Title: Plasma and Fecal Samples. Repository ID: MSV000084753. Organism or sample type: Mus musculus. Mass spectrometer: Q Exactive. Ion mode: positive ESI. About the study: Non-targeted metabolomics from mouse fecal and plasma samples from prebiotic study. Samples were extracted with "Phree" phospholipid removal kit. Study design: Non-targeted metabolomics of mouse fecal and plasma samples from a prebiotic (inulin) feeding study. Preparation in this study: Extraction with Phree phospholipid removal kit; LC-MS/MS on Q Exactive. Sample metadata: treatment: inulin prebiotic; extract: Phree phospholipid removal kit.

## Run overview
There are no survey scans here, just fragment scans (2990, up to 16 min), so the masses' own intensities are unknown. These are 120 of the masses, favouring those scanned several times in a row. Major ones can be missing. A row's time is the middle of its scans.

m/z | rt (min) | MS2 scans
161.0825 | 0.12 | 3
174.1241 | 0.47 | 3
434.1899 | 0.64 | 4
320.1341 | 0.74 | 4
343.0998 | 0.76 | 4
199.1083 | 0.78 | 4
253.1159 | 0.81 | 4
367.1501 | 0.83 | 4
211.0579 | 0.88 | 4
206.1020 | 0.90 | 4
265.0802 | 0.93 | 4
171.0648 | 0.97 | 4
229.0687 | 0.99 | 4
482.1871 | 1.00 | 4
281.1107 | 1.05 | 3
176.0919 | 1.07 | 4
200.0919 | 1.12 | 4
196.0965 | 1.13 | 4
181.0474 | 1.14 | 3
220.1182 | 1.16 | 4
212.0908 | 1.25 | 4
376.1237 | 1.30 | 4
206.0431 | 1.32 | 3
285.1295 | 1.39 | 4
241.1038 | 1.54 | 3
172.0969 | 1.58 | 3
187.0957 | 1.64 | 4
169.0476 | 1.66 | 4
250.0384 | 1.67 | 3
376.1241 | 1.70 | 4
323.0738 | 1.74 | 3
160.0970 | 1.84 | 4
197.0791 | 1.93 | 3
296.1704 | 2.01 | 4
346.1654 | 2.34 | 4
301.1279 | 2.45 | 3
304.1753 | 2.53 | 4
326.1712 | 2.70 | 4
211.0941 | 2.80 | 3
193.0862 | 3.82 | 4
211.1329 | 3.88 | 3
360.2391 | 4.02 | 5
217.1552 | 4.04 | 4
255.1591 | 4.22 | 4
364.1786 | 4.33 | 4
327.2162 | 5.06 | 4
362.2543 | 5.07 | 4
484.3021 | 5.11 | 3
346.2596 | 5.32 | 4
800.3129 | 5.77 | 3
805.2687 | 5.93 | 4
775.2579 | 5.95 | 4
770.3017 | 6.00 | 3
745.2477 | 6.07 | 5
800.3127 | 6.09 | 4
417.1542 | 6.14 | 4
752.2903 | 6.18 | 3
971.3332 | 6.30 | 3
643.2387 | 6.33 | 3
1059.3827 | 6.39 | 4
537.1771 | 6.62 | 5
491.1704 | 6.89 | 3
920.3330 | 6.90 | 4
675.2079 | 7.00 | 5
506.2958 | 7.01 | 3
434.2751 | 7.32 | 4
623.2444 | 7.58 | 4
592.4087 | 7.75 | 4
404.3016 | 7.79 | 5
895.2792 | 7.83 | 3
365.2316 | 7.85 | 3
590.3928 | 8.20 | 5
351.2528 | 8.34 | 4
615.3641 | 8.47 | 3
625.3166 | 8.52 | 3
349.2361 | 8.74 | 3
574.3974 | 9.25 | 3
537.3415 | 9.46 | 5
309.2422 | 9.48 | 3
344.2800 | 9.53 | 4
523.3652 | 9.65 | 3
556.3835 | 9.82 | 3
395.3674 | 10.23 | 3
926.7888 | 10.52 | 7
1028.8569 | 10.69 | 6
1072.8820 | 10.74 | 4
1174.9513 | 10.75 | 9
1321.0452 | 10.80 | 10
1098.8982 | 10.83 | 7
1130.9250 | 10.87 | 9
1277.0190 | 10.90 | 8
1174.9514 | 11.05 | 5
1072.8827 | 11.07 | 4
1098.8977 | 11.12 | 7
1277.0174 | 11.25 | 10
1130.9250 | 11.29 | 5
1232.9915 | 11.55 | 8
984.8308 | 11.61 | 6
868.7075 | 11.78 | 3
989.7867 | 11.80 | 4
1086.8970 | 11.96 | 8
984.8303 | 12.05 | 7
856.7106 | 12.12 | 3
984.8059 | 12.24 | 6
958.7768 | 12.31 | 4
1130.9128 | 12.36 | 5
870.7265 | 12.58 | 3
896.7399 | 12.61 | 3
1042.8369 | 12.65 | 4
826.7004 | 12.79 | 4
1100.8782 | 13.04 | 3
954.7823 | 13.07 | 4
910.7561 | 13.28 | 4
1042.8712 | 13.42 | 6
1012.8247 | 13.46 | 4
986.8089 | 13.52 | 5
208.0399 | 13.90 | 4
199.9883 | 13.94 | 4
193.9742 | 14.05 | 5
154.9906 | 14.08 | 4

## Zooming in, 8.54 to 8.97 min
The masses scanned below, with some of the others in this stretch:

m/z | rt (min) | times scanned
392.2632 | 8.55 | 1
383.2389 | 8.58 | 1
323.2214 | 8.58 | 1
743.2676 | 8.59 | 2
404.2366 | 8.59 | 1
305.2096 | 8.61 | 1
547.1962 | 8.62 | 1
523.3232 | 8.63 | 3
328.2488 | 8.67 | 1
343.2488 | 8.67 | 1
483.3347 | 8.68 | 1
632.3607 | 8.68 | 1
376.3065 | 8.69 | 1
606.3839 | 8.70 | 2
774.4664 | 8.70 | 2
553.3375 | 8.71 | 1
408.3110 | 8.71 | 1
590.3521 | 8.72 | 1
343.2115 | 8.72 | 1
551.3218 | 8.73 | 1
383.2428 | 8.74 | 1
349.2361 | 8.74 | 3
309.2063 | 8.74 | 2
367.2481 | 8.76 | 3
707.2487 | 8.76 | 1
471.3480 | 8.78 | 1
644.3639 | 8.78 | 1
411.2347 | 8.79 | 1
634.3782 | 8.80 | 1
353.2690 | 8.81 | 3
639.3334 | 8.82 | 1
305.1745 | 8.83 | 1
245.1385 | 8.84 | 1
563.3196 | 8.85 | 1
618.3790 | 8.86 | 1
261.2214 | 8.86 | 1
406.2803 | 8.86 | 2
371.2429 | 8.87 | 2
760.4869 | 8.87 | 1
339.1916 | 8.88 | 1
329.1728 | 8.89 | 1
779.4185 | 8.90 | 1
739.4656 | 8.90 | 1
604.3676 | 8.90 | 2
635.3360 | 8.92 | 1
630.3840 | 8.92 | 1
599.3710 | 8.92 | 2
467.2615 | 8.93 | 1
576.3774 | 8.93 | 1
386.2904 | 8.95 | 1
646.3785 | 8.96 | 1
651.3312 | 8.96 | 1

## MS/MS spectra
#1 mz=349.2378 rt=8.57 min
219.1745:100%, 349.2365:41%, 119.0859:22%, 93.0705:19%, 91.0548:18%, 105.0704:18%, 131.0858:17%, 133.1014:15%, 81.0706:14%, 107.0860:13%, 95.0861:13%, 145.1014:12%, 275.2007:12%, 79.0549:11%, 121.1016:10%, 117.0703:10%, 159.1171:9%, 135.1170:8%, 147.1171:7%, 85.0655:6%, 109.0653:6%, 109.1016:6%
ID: Ion formula C21H33O4+; adduct and structure open.
Peak assignments: 349.2365 precursor | 275.2007 C18H27O2+ (loss of C3H6O2) | 219.1745 C15H23O+ (loss of C6H10O3) | 159.1171 C12H15+ (loss of C9H18O4) | 147.1171 C11H15+ | 145.1014 C11H13+ | 135.1170 C10H15+ | 133.1014 C10H13+ | 131.0858 C10H11+ | 121.1016 C9H13+ | 119.0859 C9H11+ | 117.0703 C9H9+ | 109.1016 C8H13+ | 109.0653 C7H9O+ | 107.0860 C8H11+ | 105.0704 C8H9+ | 95.0861 C7H11+ | 93.0705 C7H9+ | 91.0548 C7H7+ | 85.0655 C5H9O+ | 81.0706 C6H9+ | 79.0549 C6H7+

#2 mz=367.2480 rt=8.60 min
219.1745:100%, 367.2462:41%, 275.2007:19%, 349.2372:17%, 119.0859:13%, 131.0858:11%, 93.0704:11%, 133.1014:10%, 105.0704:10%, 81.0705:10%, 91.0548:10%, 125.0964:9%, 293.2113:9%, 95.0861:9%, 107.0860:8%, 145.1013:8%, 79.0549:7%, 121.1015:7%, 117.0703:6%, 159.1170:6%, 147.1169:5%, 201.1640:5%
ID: Ion formula C21H35O5+; adduct and structure open.
Peak assignments: 367.2462 precursor | 349.2372 C21H33O4+ (loss of H2O) | 293.2113 C18H29O3+ (loss of C3H6O2) | 275.2007 C18H27O2+ (loss of C3H8O3) | 219.1745 C15H23O+ (loss of C6H12O4) | 201.1640 C15H21+ (loss of C6H14O5) | 159.1170 C12H15+ | 147.1169 C11H15+ | 145.1013 C11H13+ | 133.1014 C10H13+ | 131.0858 C10H11+ | 125.0964 C8H13O+ | 121.1015 C9H13+ | 119.0859 C9H11+ | 117.0703 C9H9+ | 107.0860 C8H11+ | 105.0704 C8H9+ | 95.0861 C7H11+ | 93.0704 C7H9+ | 91.0548 C7H7+ | 81.0705 C6H9+ | 79.0549 C6H7+

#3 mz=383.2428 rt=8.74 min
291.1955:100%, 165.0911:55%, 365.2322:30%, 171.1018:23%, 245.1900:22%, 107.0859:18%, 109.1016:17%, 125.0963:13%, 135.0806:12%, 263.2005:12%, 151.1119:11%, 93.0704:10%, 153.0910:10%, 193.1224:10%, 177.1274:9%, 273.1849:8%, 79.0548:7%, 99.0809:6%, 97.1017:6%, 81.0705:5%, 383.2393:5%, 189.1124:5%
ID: Formula only (level 4): ion C21H35O6+; adduct uncertain.
Peak assignments: 383.2393 precursor | 365.2322 C21H33O5+ (loss of H2O) | 291.1955 C18H27O3+ (loss of C3H8O3) | 273.1849 C18H25O2+ | 263.2005 C17H27O2+ (loss of C4H8O4) | 245.1900 C17H25O+ (loss of C4H10O5) | 193.1224 C12H17O2+ (loss of C9H18O4) | 189.1124 C9H17O4+ (loss of C12H18O2) | 177.1274 C12H17O+ | 171.1018 C9H15O3+ | 165.0911 C10H13O2+ | 153.0910 C9H13O2+ | 151.1119 C10H15O+ | 135.0806 C9H11O+ | 125.0963 C8H13O+ | 109.1016 C8H13+ | 107.0859 C8H11+ | 99.0809 C6H11O+ | 97.1017 C7H13+ | 93.0704 C7H9+ | 81.0705 C6H9+ | 79.0548 C6H7+

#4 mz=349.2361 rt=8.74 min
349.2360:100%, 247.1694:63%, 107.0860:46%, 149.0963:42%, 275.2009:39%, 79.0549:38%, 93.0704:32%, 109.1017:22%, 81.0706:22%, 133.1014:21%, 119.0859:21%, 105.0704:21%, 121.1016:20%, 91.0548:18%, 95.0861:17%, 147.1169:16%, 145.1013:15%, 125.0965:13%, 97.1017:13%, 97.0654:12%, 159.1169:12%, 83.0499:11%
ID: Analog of FA 18:4;O; mass difference +56.0262, +C3H4O. (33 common, 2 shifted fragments) So [M+H]+ of C21H32O4. The link is tentative.
Peak assignments: 349.2360 precursor | 275.2009 C18H27O2+ (loss of C3H6O2) | 159.1169 C12H15+ (loss of C9H18O4) | 149.0963 C10H13O+ | 147.1169 C11H15+ | 145.1013 C11H13+ | 133.1014 C10H13+ | 125.0965 C8H13O+ | 121.1016 C9H13+ | 119.0859 C9H11+ | 109.1017 C8H13+ | 107.0860 C8H11+ | 105.0704 C8H9+ | 97.1017 C7H13+ | 97.0654 C6H9O+ | 95.0861 C7H11+ | 93.0704 C7H9+ | 91.0548 C7H7+ | 83.0499 C5H7O+ | 81.0706 C6H9+ | 79.0549 C6H7+

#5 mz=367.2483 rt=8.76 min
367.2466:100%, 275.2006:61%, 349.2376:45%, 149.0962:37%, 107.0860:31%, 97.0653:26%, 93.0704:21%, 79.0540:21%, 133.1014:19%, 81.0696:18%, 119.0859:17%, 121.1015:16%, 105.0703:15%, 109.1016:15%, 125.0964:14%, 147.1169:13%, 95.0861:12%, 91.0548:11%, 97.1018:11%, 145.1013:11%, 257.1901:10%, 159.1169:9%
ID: Tentatively the lipid MG 18:4;O (C21H34O5, [M+H]+).
Peak assignments: 367.2466 precursor | 349.2376 C21H33O4+ (loss of H2O) | 275.2006 C18H27O2+ (loss of C3H8O3) | 257.1901 C18H25O+ | 159.1169 C12H15+ | 149.0962 C10H13O+ | 147.1169 C11H15+ | 145.1013 C11H13+ | 133.1014 C10H13+ | 125.0964 C8H13O+ | 121.1015 C9H13+ | 119.0859 C9H11+ | 109.1016 C8H13+ | 107.0860 C8H11+ | 105.0703 C8H9+ | 97.1018 C7H13+ | 97.0653 C6H9O+ | 95.0861 C7H11+ | 93.0704 C7H9+ | 91.0548 C7H7+ | 81.0696 C6H9+ | 79.0540 C6H7+

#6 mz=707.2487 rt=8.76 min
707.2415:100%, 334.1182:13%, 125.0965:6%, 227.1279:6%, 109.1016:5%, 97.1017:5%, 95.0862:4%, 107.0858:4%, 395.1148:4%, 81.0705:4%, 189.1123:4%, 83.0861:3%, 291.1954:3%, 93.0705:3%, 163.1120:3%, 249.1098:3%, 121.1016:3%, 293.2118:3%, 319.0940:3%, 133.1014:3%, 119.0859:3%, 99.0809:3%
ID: By mass alone: 163.1120 C11H15O+, 133.1014 C10H13+, 125.0965 C8H13O+, 121.1016 C9H13+, 119.0859 C9H11+, 109.1016 C8H13+, 107.0858 C8H11+, 99.0809 C6H11O+, 97.1017 C7H13+, 95.0862 C7H11+, 93.0705 C7H9+, 83.0861 C6H11+, 81.0705 C6H9+.

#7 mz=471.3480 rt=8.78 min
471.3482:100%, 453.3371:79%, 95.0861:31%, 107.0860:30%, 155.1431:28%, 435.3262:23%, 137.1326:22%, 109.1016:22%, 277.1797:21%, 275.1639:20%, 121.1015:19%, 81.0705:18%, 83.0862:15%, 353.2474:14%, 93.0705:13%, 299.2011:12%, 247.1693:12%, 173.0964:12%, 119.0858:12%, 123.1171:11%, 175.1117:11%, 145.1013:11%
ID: Ion formula C30H47O4+; adduct and structure open.
Peak assignments: 471.3482 precursor | 453.3371 C30H45O3+ (loss of H2O) | 435.3262 C30H43O2+ (loss of 2 H2O) | 353.2474 C24H33O2+ (loss of C6H14O2) | 299.2011 C20H27O2+ (loss of C10H20O2) | 277.1797 C17H25O3+ (loss of C13H22O) | 275.1639 C17H23O3+ (loss of C13H24O) | 247.1693 C16H23O2+ | 175.1117 C12H15O+ | 173.0964 C12H13O+ | 155.1431 C10H19O+ | 145.1013 C11H13+ | 137.1326 C10H17+ | 123.1171 C9H15+ | 121.1015 C9H13+ | 119.0858 C9H11+ | 109.1016 C8H13+ | 107.0860 C8H11+ | 95.0861 C7H11+ | 93.0705 C7H9+ | 83.0862 C6H11+ | 81.0705 C6H9+

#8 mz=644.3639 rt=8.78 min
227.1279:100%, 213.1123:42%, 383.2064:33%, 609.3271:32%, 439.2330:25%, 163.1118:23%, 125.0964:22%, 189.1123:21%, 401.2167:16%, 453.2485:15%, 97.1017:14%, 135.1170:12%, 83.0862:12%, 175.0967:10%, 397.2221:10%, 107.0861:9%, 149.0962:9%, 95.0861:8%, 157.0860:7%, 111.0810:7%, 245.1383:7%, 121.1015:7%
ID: Mass differences fit H2O + NH3 to 609.3271. Formula candidates: C32H54NO12+, score 0.71. Top candidate: [M+NH4]+ of C32H50O12. Assuming C32H54NO12+: assigned product ions: 609.3271 C32H49O11+, 453.2485 C24H37O8+, 439.2330 C23H35O8+, 401.2167 C20H33O8+, 397.2221 C21H33O7+, 383.2064 C20H31O7+, 245.1383 C12H21O5+, 227.1279 C12H19O4+, 213.1123 C11H17O4+, 189.1123 C9H17O4+, 175.0967 C8H15O4+, 163.1118 C11H15O+, 157.0860 C8H13O3+, 149.0962 C10H13O+, 135.1170 C10H15+, 125.0964 C8H13O+, 121.1015 C9H13+, 111.0810 C7H11O+, 107.0861 C8H11+, 97.1017 C7H13+, 95.0861 C7H11+, 83.0862 C6H11+.

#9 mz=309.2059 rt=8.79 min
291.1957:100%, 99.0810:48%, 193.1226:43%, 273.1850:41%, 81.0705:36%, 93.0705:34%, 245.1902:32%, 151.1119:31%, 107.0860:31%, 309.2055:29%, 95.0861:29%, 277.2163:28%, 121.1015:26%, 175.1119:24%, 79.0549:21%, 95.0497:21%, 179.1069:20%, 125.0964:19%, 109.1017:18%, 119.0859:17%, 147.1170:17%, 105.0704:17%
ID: Tentatively the lipid FA 18:4;O2 (C18H28O4, [M+H]+).
Peak assignments: 309.2055 precursor | 291.1957 C18H27O3+ (loss of H2O) | 273.1850 C18H25O2+ (loss of 2 H2O) | 245.1902 C17H25O+ (loss of CH2O2 + H2O) | 193.1226 C12H17O2+ (loss of C6H12O2) | 179.1069 C11H15O2+ (loss of C7H14O2) | 175.1119 C12H15O+ (loss of C6H14O3) | 151.1119 C10H15O+ (loss of C8H14O3) | 147.1170 C11H15+ (loss of C7H14O4) | 125.0964 C8H13O+ (loss of C10H16O3) | 121.1015 C9H13+ (loss of C9H16O4) | 119.0859 C9H11+ (loss of C9H18O4) | 109.1017 C8H13+ | 107.0860 C8H11+ | 105.0704 C8H9+ | 99.0810 C6H11O+ | 95.0861 C7H11+ | 95.0497 C6H7O+ | 93.0705 C7H9+ | 81.0705 C6H9+ | 79.0549 C6H7+

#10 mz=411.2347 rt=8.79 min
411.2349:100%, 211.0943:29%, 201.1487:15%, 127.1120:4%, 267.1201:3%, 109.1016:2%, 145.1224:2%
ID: Best ion formula, uncertain: C20H36NaO7+.
Peak assignments: 411.2349 precursor | 267.1201 C12H20NaO5+ (loss of C8H16O2) | 211.0943 C9H16NaO4+ | 201.1487 C11H21O3+ | 145.1224 C8H17O2+ | 127.1120 C8H15O+ | 109.1016 C8H13+

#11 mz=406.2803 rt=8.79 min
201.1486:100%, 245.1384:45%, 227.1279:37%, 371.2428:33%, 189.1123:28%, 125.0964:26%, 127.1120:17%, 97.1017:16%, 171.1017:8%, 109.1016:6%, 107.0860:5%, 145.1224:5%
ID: Best ion formula, uncertain: C20H40NO7+.
Peak assignments: 371.2428 C20H35O6+ (loss of H2O + NH3) | 245.1384 C12H21O5+ (loss of C8H19NO2) | 201.1486 C11H21O3+ | 189.1123 C9H17O4+ | 171.1017 C9H15O3+ | 145.1224 C8H17O2+ | 127.1120 C8H15O+ | 125.0964 C8H13O+ | 109.1016 C8H13+ | 107.0860 C8H11+ | 97.1017 C7H13+

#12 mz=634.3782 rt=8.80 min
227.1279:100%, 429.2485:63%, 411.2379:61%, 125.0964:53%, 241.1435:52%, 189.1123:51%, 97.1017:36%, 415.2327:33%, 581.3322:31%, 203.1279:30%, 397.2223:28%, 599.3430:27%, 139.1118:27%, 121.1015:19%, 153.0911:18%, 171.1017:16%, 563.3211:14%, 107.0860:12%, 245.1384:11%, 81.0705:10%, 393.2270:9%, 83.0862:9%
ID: Best ion formula, uncertain: C31H56NO12+.
Peak assignments: 599.3430 C31H51O11+ (loss of H2O + NH3) | 581.3322 C31H49O10+ (loss of 2 H2O + NH3) | 563.3211 C31H47O9+ | 429.2485 C22H37O8+ | 415.2327 C21H35O8+ | 411.2379 C22H35O7+ | 397.2223 C21H33O7+ | 245.1384 C12H21O5+ | 241.1435 C13H21O4+ | 227.1279 C12H19O4+ | 203.1279 C10H19O4+ | 189.1123 C9H17O4+ | 171.1017 C9H15O3+ | 153.0911 C9H13O2+ | 139.1118 C9H15O+ | 125.0964 C8H13O+ | 121.1015 C9H13+ | 107.0860 C8H11+ | 97.1017 C7H13+ | 83.0862 C6H11+ | 81.0705 C6H9+

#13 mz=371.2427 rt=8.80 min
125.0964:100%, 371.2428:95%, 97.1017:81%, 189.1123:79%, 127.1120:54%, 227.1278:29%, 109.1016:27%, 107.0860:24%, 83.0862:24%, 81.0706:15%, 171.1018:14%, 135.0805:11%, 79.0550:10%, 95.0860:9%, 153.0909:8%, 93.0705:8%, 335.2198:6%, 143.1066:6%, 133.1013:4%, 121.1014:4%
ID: C20H35O6+; most likely C20H34O6 as [M+H]+. No structure assigned.
Peak assignments: 371.2428 precursor | 227.1278 C12H19O4+ (loss of C8H16O2) | 189.1123 C9H17O4+ (loss of C11H18O2) | 171.1018 C9H15O3+ | 153.0909 C9H13O2+ | 143.1066 C8H15O2+ | 135.0805 C9H11O+ | 133.1013 C10H13+ | 127.1120 C8H15O+ | 125.0964 C8H13O+ | 121.1014 C9H13+ | 109.1016 C8H13+ | 107.0860 C8H11+ | 97.1017 C7H13+ | 95.0860 C7H11+ | 93.0705 C7H9+ | 83.0862 C6H11+ | 81.0706 C6H9+ | 79.0550 C6H7+

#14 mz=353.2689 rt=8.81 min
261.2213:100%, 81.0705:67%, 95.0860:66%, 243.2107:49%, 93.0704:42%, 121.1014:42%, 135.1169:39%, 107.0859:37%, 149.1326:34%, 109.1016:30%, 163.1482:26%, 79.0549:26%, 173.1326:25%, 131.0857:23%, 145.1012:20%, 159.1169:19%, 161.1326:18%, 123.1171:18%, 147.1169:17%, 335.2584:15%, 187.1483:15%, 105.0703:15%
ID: Tentatively the lipid MG 18:3 (C21H36O4, [M+H]+).
Peak assignments: 335.2584 C21H35O3+ (loss of H2O) | 261.2213 C18H29O+ (loss of C3H8O3) | 243.2107 C18H27+ | 187.1483 C14H19+ | 173.1326 C13H17+ | 163.1482 C12H19+ (loss of C9H18O4) | 161.1326 C12H17+ (loss of C9H20O4) | 159.1169 C12H15+ | 149.1326 C11H17+ | 147.1169 C11H15+ | 145.1012 C11H13+ | 135.1169 C10H15+ | 131.0857 C10H11+ | 123.1171 C9H15+ | 121.1014 C9H13+ | 109.1016 C8H13+ | 107.0859 C8H11+ | 105.0703 C8H9+ | 95.0860 C7H11+ | 93.0704 C7H9+ | 81.0705 C6H9+ | 79.0549 C6H7+

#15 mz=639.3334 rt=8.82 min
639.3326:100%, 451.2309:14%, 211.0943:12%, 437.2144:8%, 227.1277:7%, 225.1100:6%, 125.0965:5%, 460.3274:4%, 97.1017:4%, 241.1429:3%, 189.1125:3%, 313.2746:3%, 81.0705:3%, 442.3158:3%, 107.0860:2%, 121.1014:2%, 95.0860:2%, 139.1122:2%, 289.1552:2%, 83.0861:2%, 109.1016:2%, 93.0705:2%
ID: By mass alone: 139.1122 C9H15O+, 125.0965 C8H13O+, 121.1014 C9H13+, 109.1016 C8H13+, 107.0860 C8H11+, 97.1017 C7H13+, 95.0860 C7H11+, 93.0705 C7H9+, 83.0861 C6H11+, 81.0705 C6H9+.

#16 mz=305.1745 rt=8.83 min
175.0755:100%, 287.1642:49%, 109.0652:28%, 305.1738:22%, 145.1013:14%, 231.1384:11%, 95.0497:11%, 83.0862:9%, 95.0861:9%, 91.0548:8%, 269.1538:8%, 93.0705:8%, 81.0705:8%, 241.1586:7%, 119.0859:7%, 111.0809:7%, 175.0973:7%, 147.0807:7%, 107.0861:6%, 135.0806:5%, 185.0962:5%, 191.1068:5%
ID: Ion formula C18H25O4+; adduct and structure open.
Peak assignments: 305.1738 precursor | 287.1642 C18H23O3+ (loss of H2O) | 269.1538 C18H21O2+ (loss of 2 H2O) | 241.1586 C17H21O+ (loss of CH2O2 + H2O) | 231.1384 C15H19O2+ (loss of C3H6O2) | 191.1068 C12H15O2+ (loss of C6H10O2) | 185.0962 C13H13O+ (loss of C5H12O3) | 175.0973 C8H15O4+ (loss of C10H10) | 175.0755 C11H11O2+ (loss of C7H14O2) | 147.0807 C10H11O+ (loss of C8H14O3) | 145.1013 C11H13+ (loss of C7H12O4) | 135.0806 C9H11O+ (loss of C9H14O3) | 119.0859 C9H11+ (loss of C9H14O4) | 111.0809 C7H11O+ (loss of C11H14O3) | 109.0652 C7H9O+ (loss of C11H16O3) | 107.0861 C8H11+ (loss of C10H14O4) | 95.0861 C7H11+ | 95.0497 C6H7O+ | 93.0705 C7H9+ | 91.0548 C7H7+ | 83.0862 C6H11+ | 81.0705 C6H9+

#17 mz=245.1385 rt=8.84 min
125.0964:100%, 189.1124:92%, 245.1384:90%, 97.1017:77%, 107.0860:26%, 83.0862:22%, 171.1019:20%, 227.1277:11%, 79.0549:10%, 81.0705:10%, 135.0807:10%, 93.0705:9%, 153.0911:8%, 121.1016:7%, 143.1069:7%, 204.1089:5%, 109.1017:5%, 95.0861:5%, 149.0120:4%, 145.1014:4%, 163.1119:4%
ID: Ion formula C12H21O5+; adduct and structure open.
Peak assignments: 245.1384 precursor | 227.1277 C12H19O4+ (loss of H2O) | 189.1124 C9H17O4+ (loss of C3H4O) | 171.1019 C9H15O3+ (loss of C3H6O2) | 163.1119 C11H15O+ | 153.0911 C9H13O2+ (loss of C3H8O3) | 145.1014 C11H13+ | 143.1069 C8H15O2+ (loss of C4H6O3) | 135.0807 C9H11O+ | 125.0964 C8H13O+ (loss of C4H8O4) | 121.1016 C9H13+ (loss of C3H8O5) | 109.1017 C8H13+ (loss of C4H8O5) | 107.0860 C8H11+ (loss of C4H10O5) | 97.1017 C7H13+ (loss of C5H8O5) | 95.0861 C7H11+ (loss of C5H10O5) | 93.0705 C7H9+ (loss of C5H12O5) | 83.0862 C6H11+ (loss of C6H10O5) | 81.0705 C6H9+ (loss of C6H12O5) | 79.0549 C6H7+ (loss of C6H14O5)

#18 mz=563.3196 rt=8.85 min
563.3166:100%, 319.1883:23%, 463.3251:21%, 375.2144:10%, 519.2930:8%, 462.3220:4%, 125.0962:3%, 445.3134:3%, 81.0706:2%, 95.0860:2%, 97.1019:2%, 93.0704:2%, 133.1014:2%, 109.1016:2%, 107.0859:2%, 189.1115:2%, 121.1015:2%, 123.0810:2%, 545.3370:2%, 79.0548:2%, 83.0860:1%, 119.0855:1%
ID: By mass alone: 133.1014 C10H13+, 125.0962 C8H13O+, 123.0810 C8H11O+, 121.1015 C9H13+, 119.0855 C9H11+, 109.1016 C8H13+, 107.0859 C8H11+, 97.1019 C7H13+, 95.0860 C7H11+, 93.0704 C7H9+, 83.0860 C6H11+, 81.0706 C6H9+, 79.0548 C6H7+.

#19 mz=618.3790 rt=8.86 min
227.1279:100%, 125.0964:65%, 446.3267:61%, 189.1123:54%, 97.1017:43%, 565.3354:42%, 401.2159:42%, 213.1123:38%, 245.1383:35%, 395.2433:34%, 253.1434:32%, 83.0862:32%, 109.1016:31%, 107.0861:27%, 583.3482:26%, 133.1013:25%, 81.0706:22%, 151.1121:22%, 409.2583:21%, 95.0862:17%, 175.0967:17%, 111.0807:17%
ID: Formula candidates: C38H52NO6+, score 0.51. Assuming C38H52NO6+: fragment formulas: 446.3267 C27H44NO4+, 409.2583 C23H37O6+, 395.2433 C22H35O6+, 253.1434 C14H21O4+, 245.1383 C12H21O5+, 227.1279 C12H19O4+, 213.1123 C11H17O4+, 189.1123 C9H17O4+, 175.0967 C8H15O4+, 151.1121 C10H15O+, 133.1013 C10H13+, 125.0964 C8H13O+, 111.0807 C7H11O+, 109.1016 C8H13+, 107.0861 C8H11+, 97.1017 C7H13+, 95.0862 C7H11+, 83.0862 C6H11+, 81.0706 C6H9+.

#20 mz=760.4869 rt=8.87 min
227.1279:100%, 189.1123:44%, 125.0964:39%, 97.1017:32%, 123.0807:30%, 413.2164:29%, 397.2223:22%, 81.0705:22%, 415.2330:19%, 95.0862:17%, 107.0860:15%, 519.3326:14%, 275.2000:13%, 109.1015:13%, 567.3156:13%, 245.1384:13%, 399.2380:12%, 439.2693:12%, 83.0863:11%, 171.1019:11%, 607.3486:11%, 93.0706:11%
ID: By mass alone: 171.1019 C9H15O3+, 125.0964 C8H13O+, 123.0807 C8H11O+, 109.1015 C8H13+, 107.0860 C8H11+, 97.1017 C7H13+, 95.0862 C7H11+, 93.0706 C7H9+, 83.0863 C6H11+, 81.0705 C6H9+.

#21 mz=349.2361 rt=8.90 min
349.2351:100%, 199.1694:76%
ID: Formula candidates: C21H33O4+, score 0.86. Top candidate: [M+H]+ of C21H32O4.

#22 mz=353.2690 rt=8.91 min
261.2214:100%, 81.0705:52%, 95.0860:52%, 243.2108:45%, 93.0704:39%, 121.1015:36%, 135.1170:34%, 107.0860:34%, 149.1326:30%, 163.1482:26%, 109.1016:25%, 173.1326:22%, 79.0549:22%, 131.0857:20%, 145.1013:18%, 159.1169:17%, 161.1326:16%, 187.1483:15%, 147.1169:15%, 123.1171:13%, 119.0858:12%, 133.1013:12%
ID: Tentatively the lipid MG 18:3 (C21H36O4, [M+H]+).
Peak assignments: 261.2214 C18H29O+ (loss of C3H8O3) | 243.2108 C18H27+ | 187.1483 C14H19+ | 173.1326 C13H17+ | 163.1482 C12H19+ (loss of C9H18O4) | 161.1326 C12H17+ (loss of C9H20O4) | 159.1169 C12H15+ | 149.1326 C11H17+ | 147.1169 C11H15+ | 145.1013 C11H13+ | 135.1170 C10H15+ | 133.1013 C10H13+ | 131.0857 C10H11+ | 123.1171 C9H15+ | 121.1015 C9H13+ | 119.0858 C9H11+ | 109.1016 C8H13+ | 107.0860 C8H11+ | 95.0860 C7H11+ | 93.0704 C7H9+ | 81.0705 C6H9+ | 79.0549 C6H7+

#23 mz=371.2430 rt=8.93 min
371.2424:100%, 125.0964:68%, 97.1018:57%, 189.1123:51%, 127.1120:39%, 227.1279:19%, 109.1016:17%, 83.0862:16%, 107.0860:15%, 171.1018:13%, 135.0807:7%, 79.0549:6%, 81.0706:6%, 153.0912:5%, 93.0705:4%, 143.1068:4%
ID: C20H35O6+; most likely C20H34O6 as [M+H]+. No structure assigned.
Peak assignments: 371.2424 precursor | 227.1279 C12H19O4+ (loss of C8H16O2) | 189.1123 C9H17O4+ (loss of C11H18O2) | 171.1018 C9H15O3+ | 153.0912 C9H13O2+ | 143.1068 C8H15O2+ | 135.0807 C9H11O+ | 127.1120 C8H15O+ | 125.0964 C8H13O+ | 109.1016 C8H13+ | 107.0860 C8H11+ | 97.1018 C7H13+ | 93.0705 C7H9+ | 83.0862 C6H11+ | 81.0706 C6H9+ | 79.0549 C6H7+

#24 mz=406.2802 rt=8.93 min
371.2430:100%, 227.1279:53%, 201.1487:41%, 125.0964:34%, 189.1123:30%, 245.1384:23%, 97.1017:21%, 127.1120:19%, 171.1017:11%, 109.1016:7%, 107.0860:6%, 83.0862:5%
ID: Best ion formula, uncertain: C20H40NO7+.
Peak assignments: 371.2430 C20H35O6+ (loss of H2O + NH3) | 245.1384 C12H21O5+ (loss of C8H19NO2) | 201.1487 C11H21O3+ | 189.1123 C9H17O4+ | 171.1017 C9H15O3+ | 127.1120 C8H15O+ | 125.0964 C8H13O+ | 109.1016 C8H13+ | 107.0860 C8H11+ | 97.1017 C7H13+ | 83.0862 C6H11+

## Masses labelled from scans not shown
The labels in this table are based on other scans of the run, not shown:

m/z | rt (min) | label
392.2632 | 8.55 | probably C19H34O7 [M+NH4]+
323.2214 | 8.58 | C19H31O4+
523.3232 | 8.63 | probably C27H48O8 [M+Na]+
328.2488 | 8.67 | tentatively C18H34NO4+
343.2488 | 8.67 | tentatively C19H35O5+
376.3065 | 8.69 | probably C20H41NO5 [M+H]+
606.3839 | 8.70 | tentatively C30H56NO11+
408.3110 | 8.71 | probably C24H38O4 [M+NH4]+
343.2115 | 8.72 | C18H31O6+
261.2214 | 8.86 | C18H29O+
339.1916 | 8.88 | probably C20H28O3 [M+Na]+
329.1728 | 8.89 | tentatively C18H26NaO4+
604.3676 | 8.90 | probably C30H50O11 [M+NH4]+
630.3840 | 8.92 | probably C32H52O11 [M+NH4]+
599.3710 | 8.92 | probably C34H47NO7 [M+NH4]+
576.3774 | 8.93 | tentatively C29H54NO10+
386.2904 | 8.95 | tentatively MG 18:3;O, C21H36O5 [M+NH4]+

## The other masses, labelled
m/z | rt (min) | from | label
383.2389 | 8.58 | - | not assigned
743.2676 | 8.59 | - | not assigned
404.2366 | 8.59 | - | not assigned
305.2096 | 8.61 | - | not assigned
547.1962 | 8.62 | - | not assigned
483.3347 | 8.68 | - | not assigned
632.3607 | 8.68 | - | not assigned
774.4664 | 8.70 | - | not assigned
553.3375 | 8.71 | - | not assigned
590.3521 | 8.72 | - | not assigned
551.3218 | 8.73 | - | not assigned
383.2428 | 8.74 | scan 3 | C21H35O6+
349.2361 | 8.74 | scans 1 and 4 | probably C21H32O4 [M+H]+
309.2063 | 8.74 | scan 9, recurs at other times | tentatively FA 18:4;O2, C18H28O4 [M+H]+ (perhaps background, or a peak's tail)
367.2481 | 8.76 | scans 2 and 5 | tentatively MG 18:4;O, C21H34O5 [M+H]+
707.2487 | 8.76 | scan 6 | not assigned
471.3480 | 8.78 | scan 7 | C30H47O4+
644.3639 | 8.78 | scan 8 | not assigned
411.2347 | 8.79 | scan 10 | tentatively C20H36NaO7+
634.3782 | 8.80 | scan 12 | tentatively C31H56NO12+
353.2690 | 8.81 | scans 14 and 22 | tentatively MG 18:3, C21H36O4 [M+H]+
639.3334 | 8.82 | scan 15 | not assigned
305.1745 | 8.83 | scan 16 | C18H25O4+
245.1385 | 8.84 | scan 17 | C12H21O5+
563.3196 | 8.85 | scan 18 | not assigned
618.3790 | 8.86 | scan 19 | not assigned
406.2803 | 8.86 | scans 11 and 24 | tentatively C20H40NO7+
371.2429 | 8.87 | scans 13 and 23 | probably C20H34O6 [M+H]+
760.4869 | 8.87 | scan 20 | not assigned
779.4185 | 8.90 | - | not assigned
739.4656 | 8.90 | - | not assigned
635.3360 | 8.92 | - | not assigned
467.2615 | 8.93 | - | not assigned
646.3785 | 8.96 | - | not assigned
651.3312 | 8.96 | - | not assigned